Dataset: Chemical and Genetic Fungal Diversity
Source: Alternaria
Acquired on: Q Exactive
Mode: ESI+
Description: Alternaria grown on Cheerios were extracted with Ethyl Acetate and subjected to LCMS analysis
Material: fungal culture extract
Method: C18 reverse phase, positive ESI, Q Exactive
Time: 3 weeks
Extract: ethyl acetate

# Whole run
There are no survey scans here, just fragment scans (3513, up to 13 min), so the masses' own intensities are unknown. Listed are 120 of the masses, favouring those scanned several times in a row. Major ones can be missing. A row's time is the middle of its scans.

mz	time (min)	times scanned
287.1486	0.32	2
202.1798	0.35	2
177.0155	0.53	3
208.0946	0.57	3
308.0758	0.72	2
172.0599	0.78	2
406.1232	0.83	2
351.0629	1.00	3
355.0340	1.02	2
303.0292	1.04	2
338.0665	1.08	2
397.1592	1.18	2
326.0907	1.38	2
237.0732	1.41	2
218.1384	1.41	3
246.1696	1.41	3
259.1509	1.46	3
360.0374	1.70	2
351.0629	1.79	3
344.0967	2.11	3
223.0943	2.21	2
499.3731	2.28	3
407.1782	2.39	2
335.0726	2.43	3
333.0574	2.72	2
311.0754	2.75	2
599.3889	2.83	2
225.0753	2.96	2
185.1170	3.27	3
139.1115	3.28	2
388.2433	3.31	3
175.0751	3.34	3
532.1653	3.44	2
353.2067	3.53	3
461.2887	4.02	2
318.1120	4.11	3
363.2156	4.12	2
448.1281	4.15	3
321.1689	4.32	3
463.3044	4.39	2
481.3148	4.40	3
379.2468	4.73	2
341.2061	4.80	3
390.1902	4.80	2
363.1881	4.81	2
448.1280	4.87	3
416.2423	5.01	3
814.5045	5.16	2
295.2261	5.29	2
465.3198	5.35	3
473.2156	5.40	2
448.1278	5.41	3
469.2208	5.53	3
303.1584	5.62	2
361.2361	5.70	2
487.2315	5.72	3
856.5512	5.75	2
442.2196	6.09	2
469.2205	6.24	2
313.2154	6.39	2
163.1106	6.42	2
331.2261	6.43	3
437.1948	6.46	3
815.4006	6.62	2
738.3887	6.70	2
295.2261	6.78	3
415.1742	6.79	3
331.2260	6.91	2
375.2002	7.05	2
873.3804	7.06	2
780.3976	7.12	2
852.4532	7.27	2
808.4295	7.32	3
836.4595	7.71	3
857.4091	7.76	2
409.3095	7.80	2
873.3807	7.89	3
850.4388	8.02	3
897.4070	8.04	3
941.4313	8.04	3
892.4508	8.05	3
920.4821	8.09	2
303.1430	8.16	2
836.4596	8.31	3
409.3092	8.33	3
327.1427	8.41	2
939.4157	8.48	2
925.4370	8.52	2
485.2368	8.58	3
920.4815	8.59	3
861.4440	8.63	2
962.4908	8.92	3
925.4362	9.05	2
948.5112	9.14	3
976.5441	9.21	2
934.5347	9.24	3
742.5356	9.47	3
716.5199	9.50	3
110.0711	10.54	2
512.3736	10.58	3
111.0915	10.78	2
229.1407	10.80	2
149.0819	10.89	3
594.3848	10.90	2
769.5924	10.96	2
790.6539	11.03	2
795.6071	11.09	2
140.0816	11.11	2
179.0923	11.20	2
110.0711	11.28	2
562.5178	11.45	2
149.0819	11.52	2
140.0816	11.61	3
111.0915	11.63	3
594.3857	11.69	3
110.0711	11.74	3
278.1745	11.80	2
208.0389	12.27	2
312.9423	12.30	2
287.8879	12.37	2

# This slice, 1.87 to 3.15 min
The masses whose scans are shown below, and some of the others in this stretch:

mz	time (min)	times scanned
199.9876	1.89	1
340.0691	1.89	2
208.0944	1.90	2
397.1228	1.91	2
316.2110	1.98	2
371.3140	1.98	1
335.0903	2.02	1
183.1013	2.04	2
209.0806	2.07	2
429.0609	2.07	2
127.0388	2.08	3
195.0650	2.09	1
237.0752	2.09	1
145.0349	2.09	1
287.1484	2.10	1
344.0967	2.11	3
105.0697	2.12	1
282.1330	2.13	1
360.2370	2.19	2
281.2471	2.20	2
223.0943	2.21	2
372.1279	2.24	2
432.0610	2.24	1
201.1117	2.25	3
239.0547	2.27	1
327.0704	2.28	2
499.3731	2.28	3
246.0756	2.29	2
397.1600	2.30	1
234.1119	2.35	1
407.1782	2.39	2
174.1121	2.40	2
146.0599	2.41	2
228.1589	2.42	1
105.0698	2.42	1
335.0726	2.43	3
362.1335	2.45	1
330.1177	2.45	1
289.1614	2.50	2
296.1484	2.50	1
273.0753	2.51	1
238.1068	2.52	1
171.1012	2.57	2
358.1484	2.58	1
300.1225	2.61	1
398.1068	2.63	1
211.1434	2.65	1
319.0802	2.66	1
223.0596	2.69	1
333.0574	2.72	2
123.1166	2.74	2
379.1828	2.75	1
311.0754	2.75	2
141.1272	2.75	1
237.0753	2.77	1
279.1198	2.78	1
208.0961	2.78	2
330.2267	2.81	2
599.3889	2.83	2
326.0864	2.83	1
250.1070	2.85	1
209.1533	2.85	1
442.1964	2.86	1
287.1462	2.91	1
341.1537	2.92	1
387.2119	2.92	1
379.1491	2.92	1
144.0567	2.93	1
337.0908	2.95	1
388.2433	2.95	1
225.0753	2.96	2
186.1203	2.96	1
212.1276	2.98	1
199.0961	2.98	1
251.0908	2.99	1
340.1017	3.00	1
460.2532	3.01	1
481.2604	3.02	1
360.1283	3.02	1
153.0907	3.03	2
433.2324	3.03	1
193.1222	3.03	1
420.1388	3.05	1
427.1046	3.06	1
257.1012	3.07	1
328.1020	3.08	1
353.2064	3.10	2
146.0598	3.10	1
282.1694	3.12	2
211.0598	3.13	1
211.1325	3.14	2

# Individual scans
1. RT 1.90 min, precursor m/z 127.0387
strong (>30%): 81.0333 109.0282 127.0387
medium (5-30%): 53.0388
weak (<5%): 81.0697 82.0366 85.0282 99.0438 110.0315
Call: The ion is C6H7O3+. (p = 1.00).
Peaks: 127.0387 C6H7O3+ (precursor); 109.0282 C6H5O2+ (loss of H2O); 85.0282 C4H5O2+ (loss of C2H2O); 81.0333 C5H5O+ (loss of CH2O2); 53.0388 C4H5+ (loss of C2H2O3)

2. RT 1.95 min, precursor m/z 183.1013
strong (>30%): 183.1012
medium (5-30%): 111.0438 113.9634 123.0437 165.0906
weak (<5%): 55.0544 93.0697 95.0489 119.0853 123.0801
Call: The ion is C10H15O3+. (p = 1.00).
Peaks: 183.1012 C10H15O3+ (precursor); 165.0906 C10H13O2+ (loss of H2O); 123.0801 C8H11O+ (loss of C2H4O2); 123.0437 C7H7O2+ (loss of C3H8O); 119.0853 C9H11+ (loss of CH2O2 + H2O); 111.0438 C6H7O2+ (loss of C4H8O); 95.0489 C6H7O+ (loss of C4H8O2); 93.0697 C7H9+ (loss of C3H6O3); 55.0544 C4H7+

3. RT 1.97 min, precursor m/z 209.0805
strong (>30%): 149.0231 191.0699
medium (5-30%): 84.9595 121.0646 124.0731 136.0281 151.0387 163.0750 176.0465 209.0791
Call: The ion is C11H13O4+. (p = 1.00).
Ranked candidates for C11H12O4 [M+H]+: 0.05 6-Methoxymellein, COc1cc(O)c2c(c1)CC(C)OC2=O; 0.04 Dihydroallovisnaginone, COc1cc2c(c(O)c1C(C)=O)CCO2; 0.04 Xialenone D, C=CCC1=C(O)C(=O)C2(O)CCC(=O)C12; 0.87 not listed
Peaks: 209.0791 C11H13O4+ (precursor); 191.0699 C11H11O3+ (loss of H2O); 176.0465 C10H8O3+•; 163.0750 C10H11O2+ (loss of CH2O2); 151.0387 C8H7O3+ (loss of C3H6O); 149.0231 C8H5O3+ (loss of C3H8O); 121.0646 C8H9O+ (loss of C3H4O3)

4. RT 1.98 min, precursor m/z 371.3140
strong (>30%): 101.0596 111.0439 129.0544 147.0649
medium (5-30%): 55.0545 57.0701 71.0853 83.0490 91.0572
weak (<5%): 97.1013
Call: [M+H]+ of Di(2-ethylhexyl) adipate (C22H42O4); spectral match. CCCCC(CC)COC(=O)CCCCC(=O)OCC(CC)CCCC. Compound class: Lipids and lipid-like molecules > Fatty Acyls.
Peaks: 147.0649 C6H11O4+; 129.0544 C6H9O3+; 111.0439 C6H7O2+; 101.0596 C5H9O2+; 83.0490 C5H7O+; 71.0853 C5H11+; 57.0701 C4H9+; 55.0545 C4H7+

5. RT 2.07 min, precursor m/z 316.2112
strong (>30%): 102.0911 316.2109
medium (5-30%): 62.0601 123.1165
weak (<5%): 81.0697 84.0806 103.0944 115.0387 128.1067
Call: Ion C16H30NO5+, likely [M+H]+ of C16H29NO5; structure open. (p = 0.92). Likely class: Fatty Acyls.
Ranked candidates for C16H29NO5 [M+H]+: 0.11 COC(=O)CCC(=O)OCCN1C(C)(C)CC(O)CC1(C)C; 0.03 CC1(C)CC(OC(=O)CCCC(=O)O)CC(C)(C)N1CCO (in silico); 0.03 COC(=O)CCC(=O)OC1CC(C)(C)N(CCO)C(C)(C)C1 (in silico); 0.83 not listed
Peaks: 316.2109 C16H30NO5+ (precursor); 123.1165 C9H15+; 102.0911 C5H12NO+; 81.0697 C6H9+; 62.0601 C2H8NO+

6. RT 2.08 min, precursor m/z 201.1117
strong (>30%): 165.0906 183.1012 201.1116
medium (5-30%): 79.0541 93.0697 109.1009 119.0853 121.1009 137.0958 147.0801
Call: Ion C10H17O4+, likely [M+H]+ of C10H16O4; structure open. (p = 0.92).
Peaks: 201.1116 C10H17O4+ (precursor); 183.1012 C10H15O3+ (loss of H2O); 165.0906 C10H13O2+ (loss of 2 H2O); 147.0801 C10H11O+ (loss of 3 H2O); 137.0958 C9H13O+ (loss of CH2O2 + H2O); 121.1009 C9H13+ (loss of CH4O4); 119.0853 C9H11+; 109.1009 C8H13+ (loss of C2H4O4); 93.0697 C7H9+; 79.0541 C6H7+

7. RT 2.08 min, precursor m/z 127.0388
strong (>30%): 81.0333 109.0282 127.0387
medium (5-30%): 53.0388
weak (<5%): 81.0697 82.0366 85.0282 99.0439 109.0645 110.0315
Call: The ion is C6H7O3+. (p = 1.00).
Peaks: 127.0387 C6H7O3+ (precursor); 109.0282 C6H5O2+ (loss of H2O); 85.0282 C4H5O2+ (loss of C2H2O); 81.0333 C5H5O+ (loss of CH2O2); 53.0388 C4H5+ (loss of C2H2O3)

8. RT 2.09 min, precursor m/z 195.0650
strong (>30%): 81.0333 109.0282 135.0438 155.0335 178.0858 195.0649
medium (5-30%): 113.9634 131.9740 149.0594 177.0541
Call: The ion is C10H11O4+. (p = 1.00).
Peaks: 195.0649 C10H11O4+ (precursor); 177.0541 C10H9O3+ (loss of H2O); 155.0335 C7H7O4+ (loss of C3H4); 149.0594 C9H9O2+ (loss of CH2O2); 135.0438 C8H7O2+ (loss of C2H4O2); 109.0282 C6H5O2+ (loss of C4H6O2); 81.0333 C5H5O+

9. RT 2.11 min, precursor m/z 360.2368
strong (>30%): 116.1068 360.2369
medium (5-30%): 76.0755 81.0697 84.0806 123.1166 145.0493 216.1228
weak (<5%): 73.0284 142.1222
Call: Ion C18H34NO6+, likely [M+H]+ of C18H33NO6; structure open. (p = 0.95).
Peaks: 360.2369 C18H34NO6+ (precursor); 216.1228 C10H18NO4+; 145.0493 C6H9O4+; 142.1222 C8H16NO+; 123.1166 C9H15+; 116.1068 C6H14NO+; 84.0806 C5H10N+; 81.0697 C6H9+; 76.0755 C3H10NO+; 73.0284 C3H5O2+

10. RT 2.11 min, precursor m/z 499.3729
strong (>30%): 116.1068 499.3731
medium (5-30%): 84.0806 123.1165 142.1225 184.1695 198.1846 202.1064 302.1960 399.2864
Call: Ion C27H51N2O6+, likely [M+H]+ of C27H50N2O6; structure open. (p = 0.94).
Peaks: 499.3731 C27H51N2O6+ (precursor); 302.1960 C15H28NO5+; 202.1064 C9H16NO4+; 198.1846 C12H24NO+; 184.1695 C11H22NO+; 142.1225 C8H16NO+; 123.1165 C9H15+; 116.1068 C6H14NO+; 84.0806 C5H10N+

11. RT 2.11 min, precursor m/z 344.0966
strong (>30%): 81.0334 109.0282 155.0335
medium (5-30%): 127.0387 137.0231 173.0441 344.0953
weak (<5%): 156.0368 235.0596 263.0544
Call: The ion is C14H18NO9+. (p = 0.98).
Peaks: 344.0953 C14H18NO9+ (precursor); 173.0441 C7H9O5+; 155.0335 C7H7O4+; 137.0231 C7H5O3+; 127.0387 C6H7O3+; 109.0282 C6H5O2+; 81.0334 C5H5O+

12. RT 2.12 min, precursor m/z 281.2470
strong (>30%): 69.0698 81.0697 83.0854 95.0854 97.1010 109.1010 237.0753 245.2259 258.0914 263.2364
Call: The ion is C18H33O2+. (p = 1.00). Likely class: Fatty Acyls.
Peaks: 263.2364 C18H31O+ (loss of H2O); 245.2259 C18H29+ (loss of 2 H2O); 109.1010 C8H13+; 97.1010 C7H13+; 95.0854 C7H11+; 83.0854 C6H11+; 81.0697 C6H9+; 69.0698 C5H9+

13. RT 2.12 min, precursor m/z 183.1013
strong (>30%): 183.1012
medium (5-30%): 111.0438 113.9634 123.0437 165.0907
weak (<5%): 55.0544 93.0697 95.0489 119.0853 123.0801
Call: The ion is C10H15O3+. (p = 1.00).
Peaks: 183.1012 C10H15O3+ (precursor); 165.0907 C10H13O2+ (loss of H2O); 123.0801 C8H11O+ (loss of C2H4O2); 123.0437 C7H7O2+ (loss of C3H8O); 119.0853 C9H11+ (loss of CH2O2 + H2O); 111.0438 C6H7O2+ (loss of C4H8O); 95.0489 C6H7O+ (loss of C4H8O2); 93.0697 C7H9+ (loss of C3H6O3); 55.0544 C4H7+

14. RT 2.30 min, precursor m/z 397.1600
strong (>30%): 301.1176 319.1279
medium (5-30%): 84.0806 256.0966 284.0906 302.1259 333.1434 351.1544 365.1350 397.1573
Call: Ion C18H25N2O8+, likely [M+H]+ of C18H24N2O8; structure open. (p = 0.92).
Peaks: 397.1573 C18H25N2O8+ (precursor); 365.1350 C17H21N2O7+ (loss of CH4O); 351.1544 C17H23N2O6+ (loss of CH2O2); 333.1434 C17H21N2O5+ (loss of CH2O2 + H2O); 319.1279 C16H19N2O5+ (loss of C2H6O3); 301.1176 C16H17N2O4+; 284.0906 C16H14NO4+; 256.0966 C15H14NO3+; 84.0806 C5H10N+

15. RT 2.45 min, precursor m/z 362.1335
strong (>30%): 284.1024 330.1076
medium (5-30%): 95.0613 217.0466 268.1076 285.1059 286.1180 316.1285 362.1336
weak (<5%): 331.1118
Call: Ion C17H20N3O6+, likely [M+H]+ of C17H19N3O6; structure open. (p = 0.95). Likely class: Carboxylic acids and derivatives.
Ranked candidates for C17H19N3O6 [M+H]+: 0.12 COC1OCc2c(O)c(C)c(O)c(C=NC(Cc3cnc[nH]3)C(=O)O)c21 (in silico); 0.05 COC1c2c(O)c(C)c(O)c(C)c2C(=O)N1C(Cc1cnc[nH]1)C(=O)O (in silico); 0.83 not listed
Peaks: 362.1336 C17H20N3O6+ (precursor); 330.1076 C16H16N3O5+ (loss of CH4O); 316.1285 C16H18N3O4+ (loss of CH2O2); 286.1180 C15H16N3O3+ (loss of C2H4O3); 284.1024 C15H14N3O3+ (loss of C2H6O3); 268.1076 C15H14N3O2+ (loss of C2H6O4)

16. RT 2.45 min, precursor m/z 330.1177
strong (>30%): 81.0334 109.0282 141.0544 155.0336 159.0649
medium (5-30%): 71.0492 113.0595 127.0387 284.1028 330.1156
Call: The ion is C14H20NO8+. (p = 1.00).
Peaks: 330.1156 C14H20NO8+ (precursor); 159.0649 C7H11O4+; 155.0336 C7H7O4+; 141.0544 C7H9O3+; 127.0387 C6H7O3+; 113.0595 C6H9O2+; 109.0282 C6H5O2+; 81.0334 C5H5O+; 71.0492 C4H7O+

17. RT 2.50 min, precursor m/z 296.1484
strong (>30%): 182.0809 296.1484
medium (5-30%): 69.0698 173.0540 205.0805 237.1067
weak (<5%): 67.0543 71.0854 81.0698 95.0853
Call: Ion formula probably C15H22NO5+. (p = 0.59).
Peaks: 296.1484 C15H22NO5+ (precursor); 182.0809 C9H12NO3+; 95.0853 C7H11+; 81.0698 C6H9+; 71.0854 C5H11+; 69.0698 C5H9+; 67.0543 C5H7+

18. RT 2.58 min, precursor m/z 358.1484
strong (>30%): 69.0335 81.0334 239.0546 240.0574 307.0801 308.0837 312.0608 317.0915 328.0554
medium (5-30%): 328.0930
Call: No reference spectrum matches. No formula scored well. Small ions: 81.0334 C5H5O+, 69.0335 C4H5O+.

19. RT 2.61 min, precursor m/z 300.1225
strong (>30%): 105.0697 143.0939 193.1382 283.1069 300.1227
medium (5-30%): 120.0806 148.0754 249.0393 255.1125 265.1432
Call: Ion formula probably C17H18NO4+.

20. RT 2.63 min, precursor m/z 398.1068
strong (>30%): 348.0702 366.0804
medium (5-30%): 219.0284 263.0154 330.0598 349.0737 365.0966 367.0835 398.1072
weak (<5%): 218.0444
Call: Ion formula probably C16H17N5NaO6+. This ion alone may not settle the call. (p = 0.56).
Peaks: 398.1072 C16H17N5NaO6+ (precursor); 366.0804 C15H13N5NaO5+ (loss of CH4O); 219.0284 C11H7O5+; 218.0444 C11H8NO4+

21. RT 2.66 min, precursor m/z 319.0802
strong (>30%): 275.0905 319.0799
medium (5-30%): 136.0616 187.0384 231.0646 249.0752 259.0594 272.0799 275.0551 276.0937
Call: Ion C16H15O7+, likely [M+H]+ of C16H14O7; structure open. (p = 0.89).
Peaks: 319.0799 C16H15O7+ (precursor); 275.0905 C15H15O5+ (loss of CO2); 275.0551 C14H11O6+ (loss of C2H4O); 259.0594 C14H11O5+ (loss of C2H4O2); 249.0752 C13H13O5+ (loss of C3H2O2); 231.0646 C13H11O4+ (loss of C3H4O3); 187.0384 C11H7O3+

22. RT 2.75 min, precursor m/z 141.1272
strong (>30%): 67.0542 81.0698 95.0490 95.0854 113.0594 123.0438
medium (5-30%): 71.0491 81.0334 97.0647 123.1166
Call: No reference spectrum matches. No formula scored well. Neutral losses: H2O to 123.1166, C2H6O to 95.0854. Small ions: 123.1166 C9H15+, 97.0647 C6H9O+, 95.0854 C7H11+, 81.0698 C6H9+, 71.0491 C4H7O+, 67.0542 C5H7+.

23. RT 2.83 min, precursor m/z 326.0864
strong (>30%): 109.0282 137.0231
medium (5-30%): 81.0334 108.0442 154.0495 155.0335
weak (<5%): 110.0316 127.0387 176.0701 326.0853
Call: Ion formula probably C14H16NO8+. (p = 0.51).
Peaks: 326.0853 C14H16NO8+ (precursor); 155.0335 C7H7O4+; 154.0495 C7H8NO3+; 137.0231 C7H5O3+; 109.0282 C6H5O2+; 108.0442 C6H6NO+; 81.0334 C5H5O+

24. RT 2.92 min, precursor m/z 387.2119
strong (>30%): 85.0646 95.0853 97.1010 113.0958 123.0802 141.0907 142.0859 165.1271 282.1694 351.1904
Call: Formula only (level 4): C18H30N2O7, [M+H]+.
Peaks: 351.1904 C18H27N2O5+ (loss of 2 H2O); 282.1694 C15H24NO4+; 165.1271 C11H17O+; 142.0859 C7H12NO2+; 141.0907 C8H13O2+; 123.0802 C8H11O+; 113.0958 C7H13O+; 97.1010 C7H13+; 95.0853 C7H11+; 85.0646 C5H9O+

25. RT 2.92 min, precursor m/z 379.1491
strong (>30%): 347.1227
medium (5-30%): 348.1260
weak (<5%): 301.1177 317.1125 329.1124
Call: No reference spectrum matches. Formula candidates: C18H23N2O7+ 0.72. Top candidate: [M+H]+ of C18H22N2O7. Neutral losses: CH4O to 347.1227.

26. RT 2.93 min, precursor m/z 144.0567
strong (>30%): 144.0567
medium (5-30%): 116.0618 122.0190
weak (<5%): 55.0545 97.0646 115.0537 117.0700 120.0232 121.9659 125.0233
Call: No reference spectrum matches. No formula scored well. Neutral losses: CO to 116.0618. Small ions: 115.0537 C9H7+, 55.0545 C4H7+.

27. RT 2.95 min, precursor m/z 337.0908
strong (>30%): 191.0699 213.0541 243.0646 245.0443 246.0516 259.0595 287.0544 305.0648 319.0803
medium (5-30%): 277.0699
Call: The ion is C16H17O8+. (p = 1.00).
Peaks: 319.0803 C16H15O7+ (loss of H2O); 305.0648 C15H13O7+ (loss of CH4O); 287.0544 C15H11O6+; 277.0699 C14H13O6+ (loss of C2H4O2); 259.0595 C14H11O5+ (loss of C2H6O3); 246.0516 C13H10O5+•; 245.0443 C13H9O5+ (loss of C3H8O3); 243.0646 C14H11O4+ (loss of C2H6O4); 213.0541 C13H9O3+; 191.0699 C11H11O3+

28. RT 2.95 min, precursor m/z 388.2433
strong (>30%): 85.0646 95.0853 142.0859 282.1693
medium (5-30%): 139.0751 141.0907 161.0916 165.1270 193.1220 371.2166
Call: Ion C18H34N3O6+, likely [M+NH4]+ of C18H30N2O6; structure open. (p = 0.82).
Peaks: 371.2166 C18H31N2O6+ (loss of NH3); 282.1693 C15H24NO4+; 193.1220 C12H17O2+; 165.1270 C11H17O+; 161.0916 C6H13N2O3+; 142.0859 C7H12NO2+; 141.0907 C8H13O2+; 139.0751 C8H11O2+; 95.0853 C7H11+; 85.0646 C5H9O+

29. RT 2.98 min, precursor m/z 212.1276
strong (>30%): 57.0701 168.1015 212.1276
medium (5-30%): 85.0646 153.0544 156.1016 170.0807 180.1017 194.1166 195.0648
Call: The ion is C11H18NO3+. (p = 0.99).
Peaks: 212.1276 C11H18NO3+ (precursor); 194.1166 C11H16NO2+ (loss of H2O); 180.1017 C10H14NO2+ (loss of CH4O); 170.0807 C8H12NO3+ (loss of C3H6); 168.1015 C9H14NO2+ (loss of C2H4O); 156.1016 C8H14NO2+ (loss of C3H4O); 153.0544 C8H9O3+ (loss of C3H9N); 85.0646 C5H9O+; 57.0701 C4H9+

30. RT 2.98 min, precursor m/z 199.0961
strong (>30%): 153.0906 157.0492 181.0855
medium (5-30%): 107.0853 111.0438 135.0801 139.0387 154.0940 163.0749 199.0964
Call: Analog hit: Frequentin | CCCC=CC=CC1CC(O)C(O)C(=O)C1C=O | [M+H]+ | delta -54.0470 | -C4H6. That gives C10H14O4 ([M+H]+). The link is tentative.
Peaks: 199.0964 C10H15O4+ (precursor); 181.0855 C10H13O3+ (loss of H2O); 163.0749 C10H11O2+ (loss of 2 H2O); 157.0492 C7H9O4+ (loss of C3H6); 153.0906 C9H13O2+ (loss of CH2O2); 139.0387 C7H7O3+ (loss of C3H8O); 135.0801 C9H11O+ (loss of CH2O2 + H2O); 111.0438 C6H7O2+ (loss of C4H8O2); 107.0853 C8H11+ (loss of C2H4O4)

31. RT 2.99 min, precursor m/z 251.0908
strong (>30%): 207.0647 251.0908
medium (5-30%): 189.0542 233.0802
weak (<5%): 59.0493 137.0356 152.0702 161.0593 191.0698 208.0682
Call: The ion is C13H15O5+. (p = 1.00).
Peaks: 251.0908 C13H15O5+ (precursor); 233.0802 C13H13O4+ (loss of H2O); 207.0647 C11H11O4+ (loss of C2H4O); 189.0542 C11H9O3+ (loss of C2H6O2); 161.0593 C10H9O2+ (loss of C3H6O3)

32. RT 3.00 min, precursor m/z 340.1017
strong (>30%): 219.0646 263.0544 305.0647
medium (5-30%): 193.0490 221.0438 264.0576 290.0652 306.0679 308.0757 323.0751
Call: The ion is C15H18NO8+. (p = 1.00).
Peaks: 323.0751 C15H15O8+ (loss of NH3); 308.0757 C14H14NO7+ (loss of CH4O); 305.0647 C15H13O7+ (loss of H2O + NH3); 290.0652 C14H12NO6+; 263.0544 C13H11O6+ (loss of C2H7NO2); 221.0438 C11H9O5+; 219.0646 C12H11O4+; 193.0490 C10H9O4+

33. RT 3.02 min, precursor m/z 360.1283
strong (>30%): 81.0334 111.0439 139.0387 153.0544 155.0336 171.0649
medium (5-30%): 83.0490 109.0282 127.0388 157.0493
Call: Ion C15H22NO9+, likely [M+NH4]+ of C15H18O9; structure open. (p = 0.97).
Peaks: 171.0649 C8H11O4+; 157.0493 C7H9O4+; 155.0336 C7H7O4+; 153.0544 C8H9O3+; 139.0387 C7H7O3+; 127.0388 C6H7O3+; 111.0439 C6H7O2+; 109.0282 C6H5O2+; 83.0490 C5H7O+; 81.0334 C5H5O+

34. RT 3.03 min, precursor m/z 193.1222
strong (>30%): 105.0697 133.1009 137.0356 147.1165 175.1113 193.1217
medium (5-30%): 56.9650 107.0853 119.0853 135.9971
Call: The ion is C12H17O2+. May be an in-source fragment. (p = 1.00).
Peaks: 193.1217 C12H17O2+ (precursor); 175.1113 C12H15O+ (loss of H2O); 147.1165 C11H15+ (loss of CH2O2); 133.1009 C10H13+ (loss of C2H4O2); 119.0853 C9H11+ (loss of C3H6O2); 107.0853 C8H11+ (loss of C4H6O2); 105.0697 C8H9+ (loss of C4H8O2)

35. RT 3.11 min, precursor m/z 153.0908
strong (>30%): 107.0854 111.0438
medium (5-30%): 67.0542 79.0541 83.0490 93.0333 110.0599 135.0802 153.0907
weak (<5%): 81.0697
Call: The ion is C9H13O2+. (p = 1.00).
Peaks: 153.0907 C9H13O2+ (precursor); 135.0802 C9H11O+ (loss of H2O); 111.0438 C6H7O2+ (loss of C3H6); 107.0854 C8H11+ (loss of CH2O2); 93.0333 C6H5O+ (loss of C3H8O); 83.0490 C5H7O+ (loss of C4H6O); 81.0697 C6H9+ (loss of C3H4O2); 79.0541 C6H7+ (loss of C3H6O2); 67.0542 C5H7+ (loss of C4H6O2)

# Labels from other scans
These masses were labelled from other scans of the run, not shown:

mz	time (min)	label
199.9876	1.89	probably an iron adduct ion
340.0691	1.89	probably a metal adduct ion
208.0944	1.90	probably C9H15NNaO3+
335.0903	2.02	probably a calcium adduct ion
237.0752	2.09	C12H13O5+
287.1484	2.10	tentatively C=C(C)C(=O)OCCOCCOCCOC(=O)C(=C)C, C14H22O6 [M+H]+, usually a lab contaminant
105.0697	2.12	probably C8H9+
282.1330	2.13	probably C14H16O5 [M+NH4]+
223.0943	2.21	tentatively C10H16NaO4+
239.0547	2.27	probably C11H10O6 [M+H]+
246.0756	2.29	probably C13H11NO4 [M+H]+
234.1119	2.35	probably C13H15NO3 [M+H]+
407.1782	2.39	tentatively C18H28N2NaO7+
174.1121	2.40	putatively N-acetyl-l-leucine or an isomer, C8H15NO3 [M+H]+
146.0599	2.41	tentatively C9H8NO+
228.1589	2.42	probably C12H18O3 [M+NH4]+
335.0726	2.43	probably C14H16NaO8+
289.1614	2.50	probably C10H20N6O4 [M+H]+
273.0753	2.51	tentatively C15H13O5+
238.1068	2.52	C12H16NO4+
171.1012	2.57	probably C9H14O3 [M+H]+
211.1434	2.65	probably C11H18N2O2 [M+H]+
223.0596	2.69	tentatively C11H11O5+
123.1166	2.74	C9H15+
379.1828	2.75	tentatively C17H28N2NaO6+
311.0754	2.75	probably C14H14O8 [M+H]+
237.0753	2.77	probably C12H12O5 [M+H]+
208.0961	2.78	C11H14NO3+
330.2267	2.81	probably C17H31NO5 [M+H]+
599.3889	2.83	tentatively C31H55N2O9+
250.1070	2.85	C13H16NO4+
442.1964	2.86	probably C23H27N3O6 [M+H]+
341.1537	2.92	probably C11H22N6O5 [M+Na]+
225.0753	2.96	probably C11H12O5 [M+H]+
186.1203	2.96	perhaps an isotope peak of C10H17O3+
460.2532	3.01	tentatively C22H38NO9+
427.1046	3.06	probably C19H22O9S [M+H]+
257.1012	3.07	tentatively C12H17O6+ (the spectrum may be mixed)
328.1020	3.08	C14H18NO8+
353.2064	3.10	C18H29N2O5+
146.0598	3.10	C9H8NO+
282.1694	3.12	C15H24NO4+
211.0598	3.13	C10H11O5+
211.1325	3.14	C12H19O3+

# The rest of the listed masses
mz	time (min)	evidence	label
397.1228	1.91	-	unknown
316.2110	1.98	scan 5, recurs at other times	probably C16H29NO5 [M+H]+ (perhaps background, or a peak's tail)
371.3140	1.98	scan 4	putatively Di(2-ethylhexyl) adipate, C22H42O4 [M+H]+, usually a lab contaminant
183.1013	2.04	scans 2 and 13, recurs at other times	C10H15O3+ (perhaps background, or a peak's tail)
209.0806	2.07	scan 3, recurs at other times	C11H13O4+ (perhaps background, or a peak's tail)
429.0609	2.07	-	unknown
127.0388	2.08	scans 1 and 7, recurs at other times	C6H7O3+ (perhaps background, or a peak's tail)
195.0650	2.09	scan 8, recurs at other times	C10H11O4+ (perhaps background, or a peak's tail)
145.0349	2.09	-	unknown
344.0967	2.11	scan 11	C14H18NO9+
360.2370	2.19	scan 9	probably C18H33NO6 [M+H]+
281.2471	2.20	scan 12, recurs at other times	C18H33O2+ (perhaps background, or a peak's tail)
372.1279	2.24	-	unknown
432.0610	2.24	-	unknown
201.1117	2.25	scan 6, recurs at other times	probably C10H16O4 [M+H]+ (perhaps background, or a peak's tail)
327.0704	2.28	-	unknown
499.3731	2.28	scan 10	probably C27H50N2O6 [M+H]+
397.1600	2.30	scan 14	probably C18H24N2O8 [M+H]+
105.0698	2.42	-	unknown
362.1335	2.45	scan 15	probably C17H19N3O6 [M+H]+
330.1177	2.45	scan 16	C14H20NO8+
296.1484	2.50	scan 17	tentatively C15H22NO5+
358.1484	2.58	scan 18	unknown
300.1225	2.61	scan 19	tentatively C17H18NO4+
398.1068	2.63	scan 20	tentatively C16H17N5NaO6+
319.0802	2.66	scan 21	probably C16H14O7 [M+H]+
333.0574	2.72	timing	probably [M+Na]+ of the molecule that gives 311.0754 (C14H14O8)
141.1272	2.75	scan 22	unknown
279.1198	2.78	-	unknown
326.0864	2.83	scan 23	tentatively C14H16NO8+
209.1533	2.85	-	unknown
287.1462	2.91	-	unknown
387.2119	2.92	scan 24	probably C18H30N2O7 [M+H]+
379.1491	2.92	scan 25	unknown
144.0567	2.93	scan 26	unknown
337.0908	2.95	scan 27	C16H17O8+
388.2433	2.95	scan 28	probably C18H30N2O6 [M+NH4]+
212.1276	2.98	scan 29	C11H18NO3+
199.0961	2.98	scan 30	probably C10H14O4 [M+H]+
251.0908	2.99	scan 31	C13H15O5+
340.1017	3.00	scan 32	C15H18NO8+
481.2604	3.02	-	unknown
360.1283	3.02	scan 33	probably C15H18O9 [M+NH4]+
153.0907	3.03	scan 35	C9H13O2+
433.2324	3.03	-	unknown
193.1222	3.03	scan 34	C12H17O2+
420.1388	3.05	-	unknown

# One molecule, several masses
- At 2.75 min, 2 masses probably come from one molecule, C14H14O8: 311.0754 [M+H]+ and 333.0574 [M+Na]+.